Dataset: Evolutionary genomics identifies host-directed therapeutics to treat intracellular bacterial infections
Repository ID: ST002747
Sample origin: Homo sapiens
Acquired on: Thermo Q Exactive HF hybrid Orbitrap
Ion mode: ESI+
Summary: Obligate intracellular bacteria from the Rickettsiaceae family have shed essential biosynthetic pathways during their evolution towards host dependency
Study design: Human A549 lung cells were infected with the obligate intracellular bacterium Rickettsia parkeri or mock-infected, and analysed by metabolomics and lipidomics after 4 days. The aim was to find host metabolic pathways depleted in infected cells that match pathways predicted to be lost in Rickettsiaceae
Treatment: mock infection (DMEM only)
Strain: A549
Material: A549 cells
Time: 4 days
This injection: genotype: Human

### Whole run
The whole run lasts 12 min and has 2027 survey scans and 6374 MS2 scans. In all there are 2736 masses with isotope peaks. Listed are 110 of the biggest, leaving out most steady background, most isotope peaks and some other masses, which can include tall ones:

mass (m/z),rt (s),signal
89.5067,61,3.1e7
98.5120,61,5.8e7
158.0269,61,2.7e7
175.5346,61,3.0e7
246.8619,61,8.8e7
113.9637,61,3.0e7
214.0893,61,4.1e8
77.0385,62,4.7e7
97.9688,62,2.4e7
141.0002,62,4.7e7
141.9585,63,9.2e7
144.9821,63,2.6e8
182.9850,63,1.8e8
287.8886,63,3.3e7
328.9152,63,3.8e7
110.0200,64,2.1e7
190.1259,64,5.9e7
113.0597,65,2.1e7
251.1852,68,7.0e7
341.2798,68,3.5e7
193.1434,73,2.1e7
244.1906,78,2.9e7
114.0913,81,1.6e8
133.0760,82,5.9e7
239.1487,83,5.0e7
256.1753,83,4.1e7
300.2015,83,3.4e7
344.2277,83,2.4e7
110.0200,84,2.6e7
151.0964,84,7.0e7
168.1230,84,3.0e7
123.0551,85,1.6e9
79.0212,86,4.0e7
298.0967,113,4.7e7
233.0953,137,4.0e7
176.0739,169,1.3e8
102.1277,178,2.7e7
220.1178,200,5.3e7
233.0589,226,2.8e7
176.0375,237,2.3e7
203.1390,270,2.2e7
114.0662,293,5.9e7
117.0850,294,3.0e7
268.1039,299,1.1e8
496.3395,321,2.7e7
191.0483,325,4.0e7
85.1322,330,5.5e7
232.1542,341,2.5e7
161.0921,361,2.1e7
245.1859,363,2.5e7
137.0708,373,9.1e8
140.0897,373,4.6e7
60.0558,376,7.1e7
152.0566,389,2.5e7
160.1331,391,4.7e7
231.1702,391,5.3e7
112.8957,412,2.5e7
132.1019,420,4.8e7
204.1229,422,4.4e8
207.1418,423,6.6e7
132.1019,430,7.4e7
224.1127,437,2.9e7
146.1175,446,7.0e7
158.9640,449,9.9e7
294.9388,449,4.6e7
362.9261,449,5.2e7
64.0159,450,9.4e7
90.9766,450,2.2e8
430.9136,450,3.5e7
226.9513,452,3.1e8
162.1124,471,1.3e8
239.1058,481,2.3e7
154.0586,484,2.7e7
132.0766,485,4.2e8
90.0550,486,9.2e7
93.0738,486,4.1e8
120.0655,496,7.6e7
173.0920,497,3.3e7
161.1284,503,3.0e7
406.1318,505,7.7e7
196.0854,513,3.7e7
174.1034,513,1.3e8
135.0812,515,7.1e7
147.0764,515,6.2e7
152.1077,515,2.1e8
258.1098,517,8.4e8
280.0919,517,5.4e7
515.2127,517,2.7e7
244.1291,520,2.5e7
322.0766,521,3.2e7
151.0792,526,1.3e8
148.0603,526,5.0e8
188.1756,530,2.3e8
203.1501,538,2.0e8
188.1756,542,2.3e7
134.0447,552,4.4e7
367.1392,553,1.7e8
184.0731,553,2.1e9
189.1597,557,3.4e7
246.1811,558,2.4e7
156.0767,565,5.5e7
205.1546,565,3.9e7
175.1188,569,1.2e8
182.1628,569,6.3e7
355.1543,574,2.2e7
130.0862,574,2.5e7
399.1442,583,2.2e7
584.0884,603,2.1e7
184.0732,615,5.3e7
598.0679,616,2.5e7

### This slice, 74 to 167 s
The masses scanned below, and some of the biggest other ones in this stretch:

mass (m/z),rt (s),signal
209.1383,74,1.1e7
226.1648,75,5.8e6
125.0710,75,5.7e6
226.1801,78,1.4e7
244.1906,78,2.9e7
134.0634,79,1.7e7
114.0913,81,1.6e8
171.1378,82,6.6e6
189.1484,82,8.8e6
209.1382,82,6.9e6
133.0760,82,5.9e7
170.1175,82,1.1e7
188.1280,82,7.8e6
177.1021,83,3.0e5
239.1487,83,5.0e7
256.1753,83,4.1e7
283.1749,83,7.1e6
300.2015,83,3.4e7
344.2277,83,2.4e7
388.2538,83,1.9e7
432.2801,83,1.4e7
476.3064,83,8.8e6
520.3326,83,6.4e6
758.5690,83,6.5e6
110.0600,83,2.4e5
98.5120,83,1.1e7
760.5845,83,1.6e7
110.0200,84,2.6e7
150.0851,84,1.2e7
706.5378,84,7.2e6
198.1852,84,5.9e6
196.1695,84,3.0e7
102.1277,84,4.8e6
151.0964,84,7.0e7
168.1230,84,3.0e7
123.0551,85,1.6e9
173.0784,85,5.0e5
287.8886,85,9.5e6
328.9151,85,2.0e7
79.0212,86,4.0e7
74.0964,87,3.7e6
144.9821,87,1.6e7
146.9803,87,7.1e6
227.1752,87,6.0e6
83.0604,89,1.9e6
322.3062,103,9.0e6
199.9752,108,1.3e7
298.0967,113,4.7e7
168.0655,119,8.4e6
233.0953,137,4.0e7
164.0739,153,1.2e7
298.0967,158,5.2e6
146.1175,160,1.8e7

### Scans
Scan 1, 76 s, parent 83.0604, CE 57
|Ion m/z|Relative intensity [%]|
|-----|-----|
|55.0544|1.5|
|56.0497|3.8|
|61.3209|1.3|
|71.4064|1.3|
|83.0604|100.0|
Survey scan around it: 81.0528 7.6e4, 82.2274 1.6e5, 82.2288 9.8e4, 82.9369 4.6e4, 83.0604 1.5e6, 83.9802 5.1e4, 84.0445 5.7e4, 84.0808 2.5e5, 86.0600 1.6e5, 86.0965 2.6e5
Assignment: C4H7N2+; most likely C4H6N2 as [M+H]+. No structure assigned.

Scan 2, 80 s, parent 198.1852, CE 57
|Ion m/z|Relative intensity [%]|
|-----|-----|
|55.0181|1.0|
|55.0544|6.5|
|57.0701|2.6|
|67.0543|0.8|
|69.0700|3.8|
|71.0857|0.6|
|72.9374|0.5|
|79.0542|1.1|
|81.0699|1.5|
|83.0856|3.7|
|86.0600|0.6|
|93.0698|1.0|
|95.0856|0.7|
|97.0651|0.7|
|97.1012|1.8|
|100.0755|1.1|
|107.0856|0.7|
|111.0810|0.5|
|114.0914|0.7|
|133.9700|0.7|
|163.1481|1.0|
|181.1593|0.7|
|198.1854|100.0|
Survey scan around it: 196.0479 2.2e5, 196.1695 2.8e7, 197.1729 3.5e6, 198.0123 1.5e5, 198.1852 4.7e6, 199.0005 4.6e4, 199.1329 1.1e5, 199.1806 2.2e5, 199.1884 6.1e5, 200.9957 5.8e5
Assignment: Ion formula C12H24NO+; adduct and structure open.
Peak formulas, by exact mass: m/z 55.0181 C3H3O+; m/z 55.0544 C4H7+; m/z 57.0701 C4H9+; m/z 67.0543 C5H7+; m/z 69.0700 C5H9+; m/z 71.0857 C5H11+; m/z 79.0542 C6H7+; m/z 81.0699 C6H9+; m/z 83.0856 C6H11+; m/z 86.0600 C4H8NO+; m/z 93.0698 C7H9+; m/z 95.0856 C7H11+; m/z 97.0651 C6H9O+; m/z 97.1012 C7H13+; m/z 100.0755 C5H10NO+ (C7H14 lost); m/z 107.0856 C8H11+; m/z 111.0810 C7H11O+ (C5H13N lost); m/z 114.0914 C6H12NO+ (C6H12 lost); m/z 163.1481 C12H19+ (H2O + NH3 lost); m/z 181.1593 C12H21O+ (NH3 lost); m/z 198.1854 C12H24NO+ (precursor)

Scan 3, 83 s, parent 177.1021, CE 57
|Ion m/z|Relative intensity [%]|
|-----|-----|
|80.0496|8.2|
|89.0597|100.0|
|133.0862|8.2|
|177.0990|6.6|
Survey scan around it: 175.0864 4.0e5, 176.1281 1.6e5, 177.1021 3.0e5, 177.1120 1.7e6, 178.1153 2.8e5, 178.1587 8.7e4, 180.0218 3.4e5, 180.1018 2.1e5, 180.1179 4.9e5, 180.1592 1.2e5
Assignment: Tentative composition C10H13N2O+. This ion alone may not settle the call. Some main peaks are unassigned, so the spectrum may be mixed. The spectrum may be mixed.

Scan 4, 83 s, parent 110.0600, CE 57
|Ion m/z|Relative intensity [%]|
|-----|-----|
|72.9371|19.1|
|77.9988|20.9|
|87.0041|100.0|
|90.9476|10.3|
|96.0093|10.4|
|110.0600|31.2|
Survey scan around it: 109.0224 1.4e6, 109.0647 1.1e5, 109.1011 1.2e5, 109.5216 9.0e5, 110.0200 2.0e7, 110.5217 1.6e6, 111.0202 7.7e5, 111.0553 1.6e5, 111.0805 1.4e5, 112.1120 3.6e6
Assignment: Tentative composition C6H8NO+. Some main peaks are unassigned, so the spectrum may be mixed. The spectrum may be mixed.

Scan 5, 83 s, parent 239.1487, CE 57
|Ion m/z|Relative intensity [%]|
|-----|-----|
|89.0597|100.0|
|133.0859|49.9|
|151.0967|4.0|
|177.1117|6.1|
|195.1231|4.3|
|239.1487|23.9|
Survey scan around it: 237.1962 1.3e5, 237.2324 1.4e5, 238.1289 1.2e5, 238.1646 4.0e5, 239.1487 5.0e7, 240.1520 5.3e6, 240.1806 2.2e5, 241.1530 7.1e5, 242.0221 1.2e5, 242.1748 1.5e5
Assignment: Ion formula C10H23O6+; adduct and structure open.
Peak formulas, by exact mass: m/z 89.0597 C4H9O2+; m/z 133.0859 C6H13O3+; m/z 151.0967 C6H15O4+ (C4H8O2 lost); m/z 177.1117 C8H17O4+ (C2H6O2 lost); m/z 195.1231 C8H19O5+ (C2H4O lost); m/z 239.1487 C10H23O6+ (precursor)

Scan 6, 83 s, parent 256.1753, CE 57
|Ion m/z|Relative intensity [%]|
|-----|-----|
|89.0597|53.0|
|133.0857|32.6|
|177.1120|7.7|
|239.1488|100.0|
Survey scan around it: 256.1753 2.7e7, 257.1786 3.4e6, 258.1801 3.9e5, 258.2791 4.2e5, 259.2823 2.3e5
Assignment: C10H22O6, seen as [M+NH4]+; assigned to pentaethylene glycol, OCCOCCOCCOCCOCCO. Class: Organooxygen compounds.
Peak formulas, by exact mass: m/z 89.0597 C4H9O2+; m/z 133.0857 C6H13O3+; m/z 177.1120 C8H17O4+; m/z 239.1488 C10H23O6+ (NH3 lost)
Ranked candidates for C10H22O6 [M+NH4]+: pentaethylene glycol, OCCOCCOCCOCCOCCO (0.90); not listed (0.10)

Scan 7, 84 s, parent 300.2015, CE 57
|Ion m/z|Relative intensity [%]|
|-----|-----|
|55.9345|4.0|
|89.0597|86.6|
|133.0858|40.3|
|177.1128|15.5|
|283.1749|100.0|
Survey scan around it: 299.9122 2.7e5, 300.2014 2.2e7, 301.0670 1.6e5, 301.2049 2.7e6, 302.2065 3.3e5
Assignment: C12H26O7, seen as [M+NH4]+; assigned to Hexaethylene glycol, OCCOCCOCCOCCOCCOCCO. Class: Organooxygen compounds.
Peak formulas, by exact mass: m/z 89.0597 C4H9O2+; m/z 133.0858 C6H13O3+; m/z 283.1749 C12H27O7+ (NH3 lost)
Ranked candidates for C12H26O7 [M+NH4]+: Hexaethylene glycol, OCCOCCOCCOCCOCCOCCO (0.93); not listed (0.07)

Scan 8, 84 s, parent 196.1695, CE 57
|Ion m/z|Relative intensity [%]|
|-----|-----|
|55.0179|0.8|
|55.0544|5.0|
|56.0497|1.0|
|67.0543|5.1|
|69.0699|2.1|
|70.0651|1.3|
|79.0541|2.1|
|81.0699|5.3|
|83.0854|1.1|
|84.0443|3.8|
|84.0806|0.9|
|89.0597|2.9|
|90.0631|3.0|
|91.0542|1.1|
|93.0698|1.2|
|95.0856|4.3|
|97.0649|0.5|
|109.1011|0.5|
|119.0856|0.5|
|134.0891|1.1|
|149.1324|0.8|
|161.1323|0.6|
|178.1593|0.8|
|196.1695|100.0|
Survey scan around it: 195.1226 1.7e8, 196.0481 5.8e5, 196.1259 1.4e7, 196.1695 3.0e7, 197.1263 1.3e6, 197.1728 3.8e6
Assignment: C12H22NO+; most likely C12H21NO as [M+H]+. No structure assigned.
Peak formulas, by exact mass: m/z 55.0179 C3H3O+; m/z 55.0544 C4H7+; m/z 56.0497 C3H6N+; m/z 67.0543 C5H7+; m/z 69.0699 C5H9+; m/z 70.0651 C4H8N+; m/z 79.0541 C6H7+; m/z 81.0699 C6H9+; m/z 83.0854 C6H11+; m/z 84.0443 C4H6NO+; m/z 84.0806 C5H10N+; m/z 91.0542 C7H7+; m/z 93.0698 C7H9+; m/z 95.0856 C7H11+; m/z 97.0649 C6H9O+ (C6H13N lost); m/z 109.1011 C8H13+ (C4H9NO lost); m/z 119.0856 C9H11+; m/z 149.1324 C11H17+ (CH5NO lost); m/z 161.1323 C12H17+ (H2O + NH3 lost); m/z 178.1593 C12H20N+ (H2O lost); m/z 196.1695 C12H22NO+ (precursor)

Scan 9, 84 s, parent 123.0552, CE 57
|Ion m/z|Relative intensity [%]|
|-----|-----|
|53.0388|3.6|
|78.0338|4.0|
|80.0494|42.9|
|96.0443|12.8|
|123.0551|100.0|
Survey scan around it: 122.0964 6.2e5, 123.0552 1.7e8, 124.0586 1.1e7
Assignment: Putatively Nicotinamide (C6H6N2O, [M+H]+): NC(=O)c1cccnc1.
Peak formulas, by exact mass: m/z 53.0388 C4H5+ (C2H2N2O lost); m/z 78.0338 C5H4N+ (CH3NO lost); m/z 80.0494 C5H6N+ (HNCO lost); m/z 96.0443 C5H6NO+ (HCN lost); m/z 123.0551 C6H7N2O+ (precursor)

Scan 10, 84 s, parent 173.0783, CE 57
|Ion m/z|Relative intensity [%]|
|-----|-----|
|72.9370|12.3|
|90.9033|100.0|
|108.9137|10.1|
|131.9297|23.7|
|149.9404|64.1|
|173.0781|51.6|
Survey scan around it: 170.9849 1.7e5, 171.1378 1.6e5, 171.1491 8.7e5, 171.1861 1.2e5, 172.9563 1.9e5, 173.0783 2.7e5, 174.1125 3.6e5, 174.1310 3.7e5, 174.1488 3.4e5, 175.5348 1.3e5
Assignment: Ion formula C6H14NaO4+; adduct and structure open. This ion alone may not settle the call. Some main peaks are unassigned, so the spectrum may be mixed.

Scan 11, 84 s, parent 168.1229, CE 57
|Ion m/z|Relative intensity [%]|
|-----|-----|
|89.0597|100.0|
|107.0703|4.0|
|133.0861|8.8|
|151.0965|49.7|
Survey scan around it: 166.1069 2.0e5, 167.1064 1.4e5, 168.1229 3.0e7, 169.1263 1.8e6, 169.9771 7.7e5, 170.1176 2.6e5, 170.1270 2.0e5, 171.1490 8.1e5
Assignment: Appears at about the same time as scan 10, and the two masses fit one molecule, C6H14O4, as [M+Na]+ there and [M+NH4]+ here. Likely Triethylene glycol, OCCOCCOCCO (C6H14O4, [M+NH4]+). Class: Organooxygen compounds.
Peak formulas, by exact mass: m/z 89.0597 C4H9O2+; m/z 107.0703 C4H11O3+ (C2H7NO lost); m/z 133.0861 C6H13O3+ (H2O + NH3 lost); m/z 151.0965 C6H15O4+ (NH3 lost)
Ranked candidates for C6H14O4 [M+NH4]+: Triethylene glycol, OCCOCCOCCO (0.81); not listed (0.19)

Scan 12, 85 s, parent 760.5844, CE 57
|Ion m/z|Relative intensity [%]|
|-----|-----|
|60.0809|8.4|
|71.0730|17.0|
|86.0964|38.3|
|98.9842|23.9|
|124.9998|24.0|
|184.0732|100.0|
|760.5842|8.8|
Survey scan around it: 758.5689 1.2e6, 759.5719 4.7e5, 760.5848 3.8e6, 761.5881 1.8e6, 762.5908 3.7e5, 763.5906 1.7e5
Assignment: Fragments are those of a phosphatidylcholine. Mass fits PC 34:1, C42H82NO8P, as [M+H]+. Only the total of carbons and double bonds is known.
Peak formulas, by exact mass: m/z 60.0809 C3H10N+; m/z 86.0964 C5H12N+; m/z 98.9842 H4O4P+; m/z 124.9998 C2H6O4P+; m/z 184.0732 C5H15NO4P+; m/z 760.5842 C42H83NO8P+ (precursor)

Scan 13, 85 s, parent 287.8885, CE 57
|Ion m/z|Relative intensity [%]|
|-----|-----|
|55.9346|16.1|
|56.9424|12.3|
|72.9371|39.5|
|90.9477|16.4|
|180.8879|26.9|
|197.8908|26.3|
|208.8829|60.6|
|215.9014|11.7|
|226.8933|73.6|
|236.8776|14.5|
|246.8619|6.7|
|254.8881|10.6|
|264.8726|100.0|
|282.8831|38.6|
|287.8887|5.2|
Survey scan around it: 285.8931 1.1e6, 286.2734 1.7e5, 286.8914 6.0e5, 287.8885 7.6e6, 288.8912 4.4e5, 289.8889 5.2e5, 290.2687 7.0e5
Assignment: Reads as inorganic or metal-containing ion.

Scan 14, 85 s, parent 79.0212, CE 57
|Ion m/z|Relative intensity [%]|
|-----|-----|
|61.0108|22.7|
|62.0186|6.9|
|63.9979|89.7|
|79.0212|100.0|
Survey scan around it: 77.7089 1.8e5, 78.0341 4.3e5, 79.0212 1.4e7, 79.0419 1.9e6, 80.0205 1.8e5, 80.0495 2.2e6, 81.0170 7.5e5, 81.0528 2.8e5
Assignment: C2H6OS, seen as [M+H]+; assigned to Dimethyl sulfoxide, C[S+](C)[O-].
Peak formulas, by exact mass: m/z 61.0108 C2H5S+ (H2O lost); m/z 79.0212 C2H7OS+ (precursor)
Ranked candidates for C2H6OS [M+H]+: Dimethyl sulfoxide, C[S+](C)[O-] (0.90); not listed (0.10)

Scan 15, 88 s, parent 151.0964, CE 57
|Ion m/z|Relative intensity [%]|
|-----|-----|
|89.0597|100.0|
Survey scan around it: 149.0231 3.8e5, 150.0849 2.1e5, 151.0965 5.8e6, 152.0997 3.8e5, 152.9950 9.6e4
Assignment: Comes out with scan 11, and the two masses fit one molecule, C6H14O4, as [M+NH4]+ there and [M+H]+ here. Likely Triethylene glycol, OCCOCCOCCO (C6H14O4, [M+H]+). Class: Organooxygen compounds.
Peak formulas, by exact mass: m/z 89.0597 C4H9O2+ (C2H6O2 lost)
Ranked candidates for C6H14O4 [M+H]+: Triethylene glycol, OCCOCCOCCO (0.81); not listed (0.19)

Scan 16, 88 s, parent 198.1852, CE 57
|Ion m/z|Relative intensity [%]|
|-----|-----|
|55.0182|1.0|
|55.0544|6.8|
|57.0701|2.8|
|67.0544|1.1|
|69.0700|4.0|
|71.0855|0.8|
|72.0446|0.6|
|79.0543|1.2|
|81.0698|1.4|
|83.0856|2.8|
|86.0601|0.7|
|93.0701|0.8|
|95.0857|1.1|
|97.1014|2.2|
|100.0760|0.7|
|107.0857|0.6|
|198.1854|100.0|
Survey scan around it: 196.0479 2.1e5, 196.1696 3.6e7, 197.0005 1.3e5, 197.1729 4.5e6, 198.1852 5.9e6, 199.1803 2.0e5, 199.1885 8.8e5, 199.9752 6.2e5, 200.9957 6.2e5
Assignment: Level 2: Azacyclotridecan-2-one | C12H23NO | [M+H]+ | C1CCCCCCCCCCNC1=O The spectrum does not separate it from N-Octyl-2-pyrrolidone (CCCCCCCCN1CCCC1=O).
Peak formulas, by exact mass: m/z 55.0182 C3H3O+; m/z 55.0544 C4H7+; m/z 57.0701 C4H9+; m/z 67.0544 C5H7+; m/z 69.0700 C5H9+; m/z 71.0855 C5H11+; m/z 72.0446 C3H6NO+; m/z 79.0543 C6H7+; m/z 81.0698 C6H9+; m/z 83.0856 C6H11+; m/z 86.0601 C4H8NO+; m/z 93.0701 C7H9+; m/z 95.0857 C7H11+; m/z 97.1014 C7H13+; m/z 100.0760 C5H10NO+ (C7H14 lost); m/z 107.0857 C8H11+; m/z 198.1854 C12H24NO+ (precursor)

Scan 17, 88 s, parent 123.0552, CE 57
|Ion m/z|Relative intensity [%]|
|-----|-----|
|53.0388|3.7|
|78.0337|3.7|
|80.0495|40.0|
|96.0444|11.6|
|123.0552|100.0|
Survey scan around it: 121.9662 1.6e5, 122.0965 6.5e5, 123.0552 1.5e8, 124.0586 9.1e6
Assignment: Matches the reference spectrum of Nicotinamide. Formula C6H6N2O, ion [M+H]+, structure NC(=O)c1cccnc1. (Organoheterocyclic compounds > Pyridines and derivatives).
Peak formulas, by exact mass: m/z 53.0388 C4H5+ (C2H2N2O lost); m/z 78.0337 C5H4N+ (CH3NO lost); m/z 80.0495 C5H6N+ (HNCO lost); m/z 96.0444 C5H6NO+ (HCN lost); m/z 123.0552 C6H7N2O+ (precursor)

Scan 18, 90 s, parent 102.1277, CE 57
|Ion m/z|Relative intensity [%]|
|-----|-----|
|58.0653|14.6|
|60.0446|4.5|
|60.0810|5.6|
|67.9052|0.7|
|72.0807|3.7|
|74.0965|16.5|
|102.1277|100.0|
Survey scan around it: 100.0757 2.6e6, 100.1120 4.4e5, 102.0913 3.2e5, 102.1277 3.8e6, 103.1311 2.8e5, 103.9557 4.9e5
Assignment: Ion formula C6H16N+; adduct and structure open. Class: Organonitrogen compounds.
Peak formulas, by exact mass: m/z 58.0653 C3H8N+ (C3H8 lost); m/z 60.0810 C3H10N+ (C3H6 lost); m/z 72.0807 C4H10N+ (C2H6 lost); m/z 74.0965 C4H12N+ (C2H4 lost); m/z 102.1277 C6H16N+ (precursor)

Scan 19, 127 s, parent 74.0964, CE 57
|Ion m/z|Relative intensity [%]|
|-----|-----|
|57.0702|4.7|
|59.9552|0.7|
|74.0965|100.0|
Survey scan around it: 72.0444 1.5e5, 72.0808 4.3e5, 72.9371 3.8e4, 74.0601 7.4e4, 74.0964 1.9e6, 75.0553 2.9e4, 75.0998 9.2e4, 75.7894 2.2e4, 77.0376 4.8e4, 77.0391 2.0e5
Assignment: Ion formula C4H12N+; adduct and structure open. This scan alone may not settle the call.
Peak formulas, by exact mass: m/z 57.0702 C4H9+ (NH3 lost); m/z 74.0965 C4H12N+ (precursor)

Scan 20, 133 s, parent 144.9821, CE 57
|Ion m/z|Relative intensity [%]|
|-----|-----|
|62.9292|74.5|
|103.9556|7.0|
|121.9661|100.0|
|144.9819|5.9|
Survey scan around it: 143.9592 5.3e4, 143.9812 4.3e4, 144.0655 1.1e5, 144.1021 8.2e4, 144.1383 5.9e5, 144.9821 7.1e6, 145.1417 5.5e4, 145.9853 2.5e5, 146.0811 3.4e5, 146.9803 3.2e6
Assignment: Reads as inorganic or metal-containing ion.

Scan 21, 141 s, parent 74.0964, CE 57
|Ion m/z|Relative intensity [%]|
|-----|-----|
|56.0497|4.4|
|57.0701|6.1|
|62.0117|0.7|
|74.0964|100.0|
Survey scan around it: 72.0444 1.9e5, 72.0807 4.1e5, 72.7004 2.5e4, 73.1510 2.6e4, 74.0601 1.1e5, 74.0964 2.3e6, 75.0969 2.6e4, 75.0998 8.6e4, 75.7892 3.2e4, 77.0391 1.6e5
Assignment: Ion formula C4H12N+; adduct and structure open. Possibly formed in the source.
Peak formulas, by exact mass: m/z 57.0701 C4H9+ (NH3 lost); m/z 74.0964 C4H12N+ (precursor)

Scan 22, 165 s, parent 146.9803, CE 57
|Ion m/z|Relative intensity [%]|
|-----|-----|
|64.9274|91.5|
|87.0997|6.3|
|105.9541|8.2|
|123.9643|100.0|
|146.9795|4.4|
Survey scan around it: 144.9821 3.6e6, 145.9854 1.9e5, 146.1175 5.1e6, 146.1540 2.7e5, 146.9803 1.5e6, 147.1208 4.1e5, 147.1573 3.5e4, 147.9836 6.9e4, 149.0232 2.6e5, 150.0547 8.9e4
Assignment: Reads as inorganic or metal-containing ion.

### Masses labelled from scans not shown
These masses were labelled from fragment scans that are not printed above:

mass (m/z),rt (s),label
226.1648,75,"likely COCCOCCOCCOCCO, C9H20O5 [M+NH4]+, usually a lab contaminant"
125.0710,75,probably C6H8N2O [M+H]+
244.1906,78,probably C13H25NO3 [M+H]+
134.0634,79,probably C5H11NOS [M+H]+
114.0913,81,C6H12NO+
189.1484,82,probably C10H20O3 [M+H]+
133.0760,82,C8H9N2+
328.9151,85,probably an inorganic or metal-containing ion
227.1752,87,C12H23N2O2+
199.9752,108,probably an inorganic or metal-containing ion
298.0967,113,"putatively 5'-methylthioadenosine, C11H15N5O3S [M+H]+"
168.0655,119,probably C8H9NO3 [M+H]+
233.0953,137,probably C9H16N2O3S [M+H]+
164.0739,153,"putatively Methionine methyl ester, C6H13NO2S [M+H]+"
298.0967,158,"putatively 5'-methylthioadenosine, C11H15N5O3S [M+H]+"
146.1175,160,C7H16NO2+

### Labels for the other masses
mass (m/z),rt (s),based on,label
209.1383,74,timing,"probably [M+H]+ of the molecule that gives 226.1648 (likely COCCOCCOCCOCCO), usually a lab contaminant"
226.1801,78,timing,probably [M+H-H2O]+ of the molecule that gives 244.1906 (C13H25NO3)
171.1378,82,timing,probably [M+H-H2O]+ of the molecule that gives 189.1484 (C10H20O3)
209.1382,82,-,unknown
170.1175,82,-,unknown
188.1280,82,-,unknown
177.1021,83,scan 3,tentatively C10H13N2O+ (the spectrum may be mixed)
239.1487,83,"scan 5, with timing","probably [M+H]+ of the molecule that gives 256.1753 (pentaethylene glycol), usually a lab contaminant"
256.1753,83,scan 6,"pentaethylene glycol, C10H22O6 [M+NH4]+, usually a lab contaminant"
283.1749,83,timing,"probably [M+H]+ of the molecule that gives 300.2015 (Hexaethylene glycol), usually a lab contaminant"
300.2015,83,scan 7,"Hexaethylene glycol, C12H26O7 [M+NH4]+, usually a lab contaminant"
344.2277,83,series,"likely a PEG-type polymer or detergent, in a series 44.026 Da apart in neutral mass"
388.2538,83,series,"likely a PEG-type polymer or detergent, in a series 44.026 Da apart in neutral mass"
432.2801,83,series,"likely a PEG-type polymer or detergent, in a series 44.026 Da apart in neutral mass"
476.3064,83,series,"likely a PEG-type polymer or detergent, in a series 44.026 Da apart in neutral mass"
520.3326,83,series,"likely a PEG-type polymer or detergent, in a series 44.026 Da apart in neutral mass"
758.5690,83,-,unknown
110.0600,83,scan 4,tentatively C6H8NO+ (the spectrum may be mixed)
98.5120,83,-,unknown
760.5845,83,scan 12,"PC 34:1, C42H82NO8P [M+H]+"
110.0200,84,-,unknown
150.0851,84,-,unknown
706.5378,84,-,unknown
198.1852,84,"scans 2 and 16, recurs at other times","putatively Azacyclotridecan-2-one or an isomer, C12H23NO [M+H]+, usually a lab contaminant (perhaps background, or a peak's tail)"
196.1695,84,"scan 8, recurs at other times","probably C12H21NO [M+H]+ (perhaps background, or a peak's tail)"
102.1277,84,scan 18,C6H16N+
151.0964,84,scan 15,"likely Triethylene glycol, C6H14O4 [M+H]+, usually a lab contaminant"
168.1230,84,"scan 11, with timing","probably [M+NH4]+ of the molecule that gives 151.0964 (likely Triethylene glycol), usually a lab contaminant"
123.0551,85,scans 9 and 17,"putatively Nicotinamide, C6H6N2O [M+H]+"
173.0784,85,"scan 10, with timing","probably [M+Na]+ of the molecule that gives 151.0964 (likely Triethylene glycol), usually a lab contaminant"
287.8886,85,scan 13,probably an inorganic or metal-containing ion
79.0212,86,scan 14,"Dimethyl sulfoxide, C2H6OS [M+H]+, usually a lab contaminant"
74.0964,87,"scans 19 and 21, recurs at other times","probably C4H12N+ (perhaps background, or a peak's tail)"
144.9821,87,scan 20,probably an inorganic or metal-containing ion
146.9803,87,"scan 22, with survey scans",probably an isotope peak of 144.9821
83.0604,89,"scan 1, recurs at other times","probably C4H6N2 [M+H]+ (perhaps background, or a peak's tail)"
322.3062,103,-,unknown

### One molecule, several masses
- At 75 s, 2 masses probably come from one molecule, likely COCCOCCOCCOCCO (C9H20O5), usually a lab contaminant: 226.1648 [M+NH4]+ and 209.1383 [M+H]+.
- At 78 s, 2 masses probably come from one molecule, C13H25NO3: 244.1906 [M+H]+ and 226.1801 [M+H-H2O]+.
- At 82 s, 2 masses probably come from one molecule, C10H20O3: 189.1484 [M+H]+ and 171.1378 [M+H-H2O]+.
- At 83 s, 2 masses probably come from one molecule, pentaethylene glycol (C10H22O6), usually a lab contaminant: 256.1753 [M+NH4]+ and 239.1487 [M+H]+.
- At 83 s, 2 masses probably come from one molecule, Hexaethylene glycol (C12H26O7), usually a lab contaminant: 300.2015 [M+NH4]+ and 283.1749 [M+H]+.
- At 84 s, 3 masses probably come from one molecule, likely Triethylene glycol (C6H14O4), usually a lab contaminant: 151.0964 [M+H]+, 173.0784 [M+Na]+ and 168.1230 [M+NH4]+.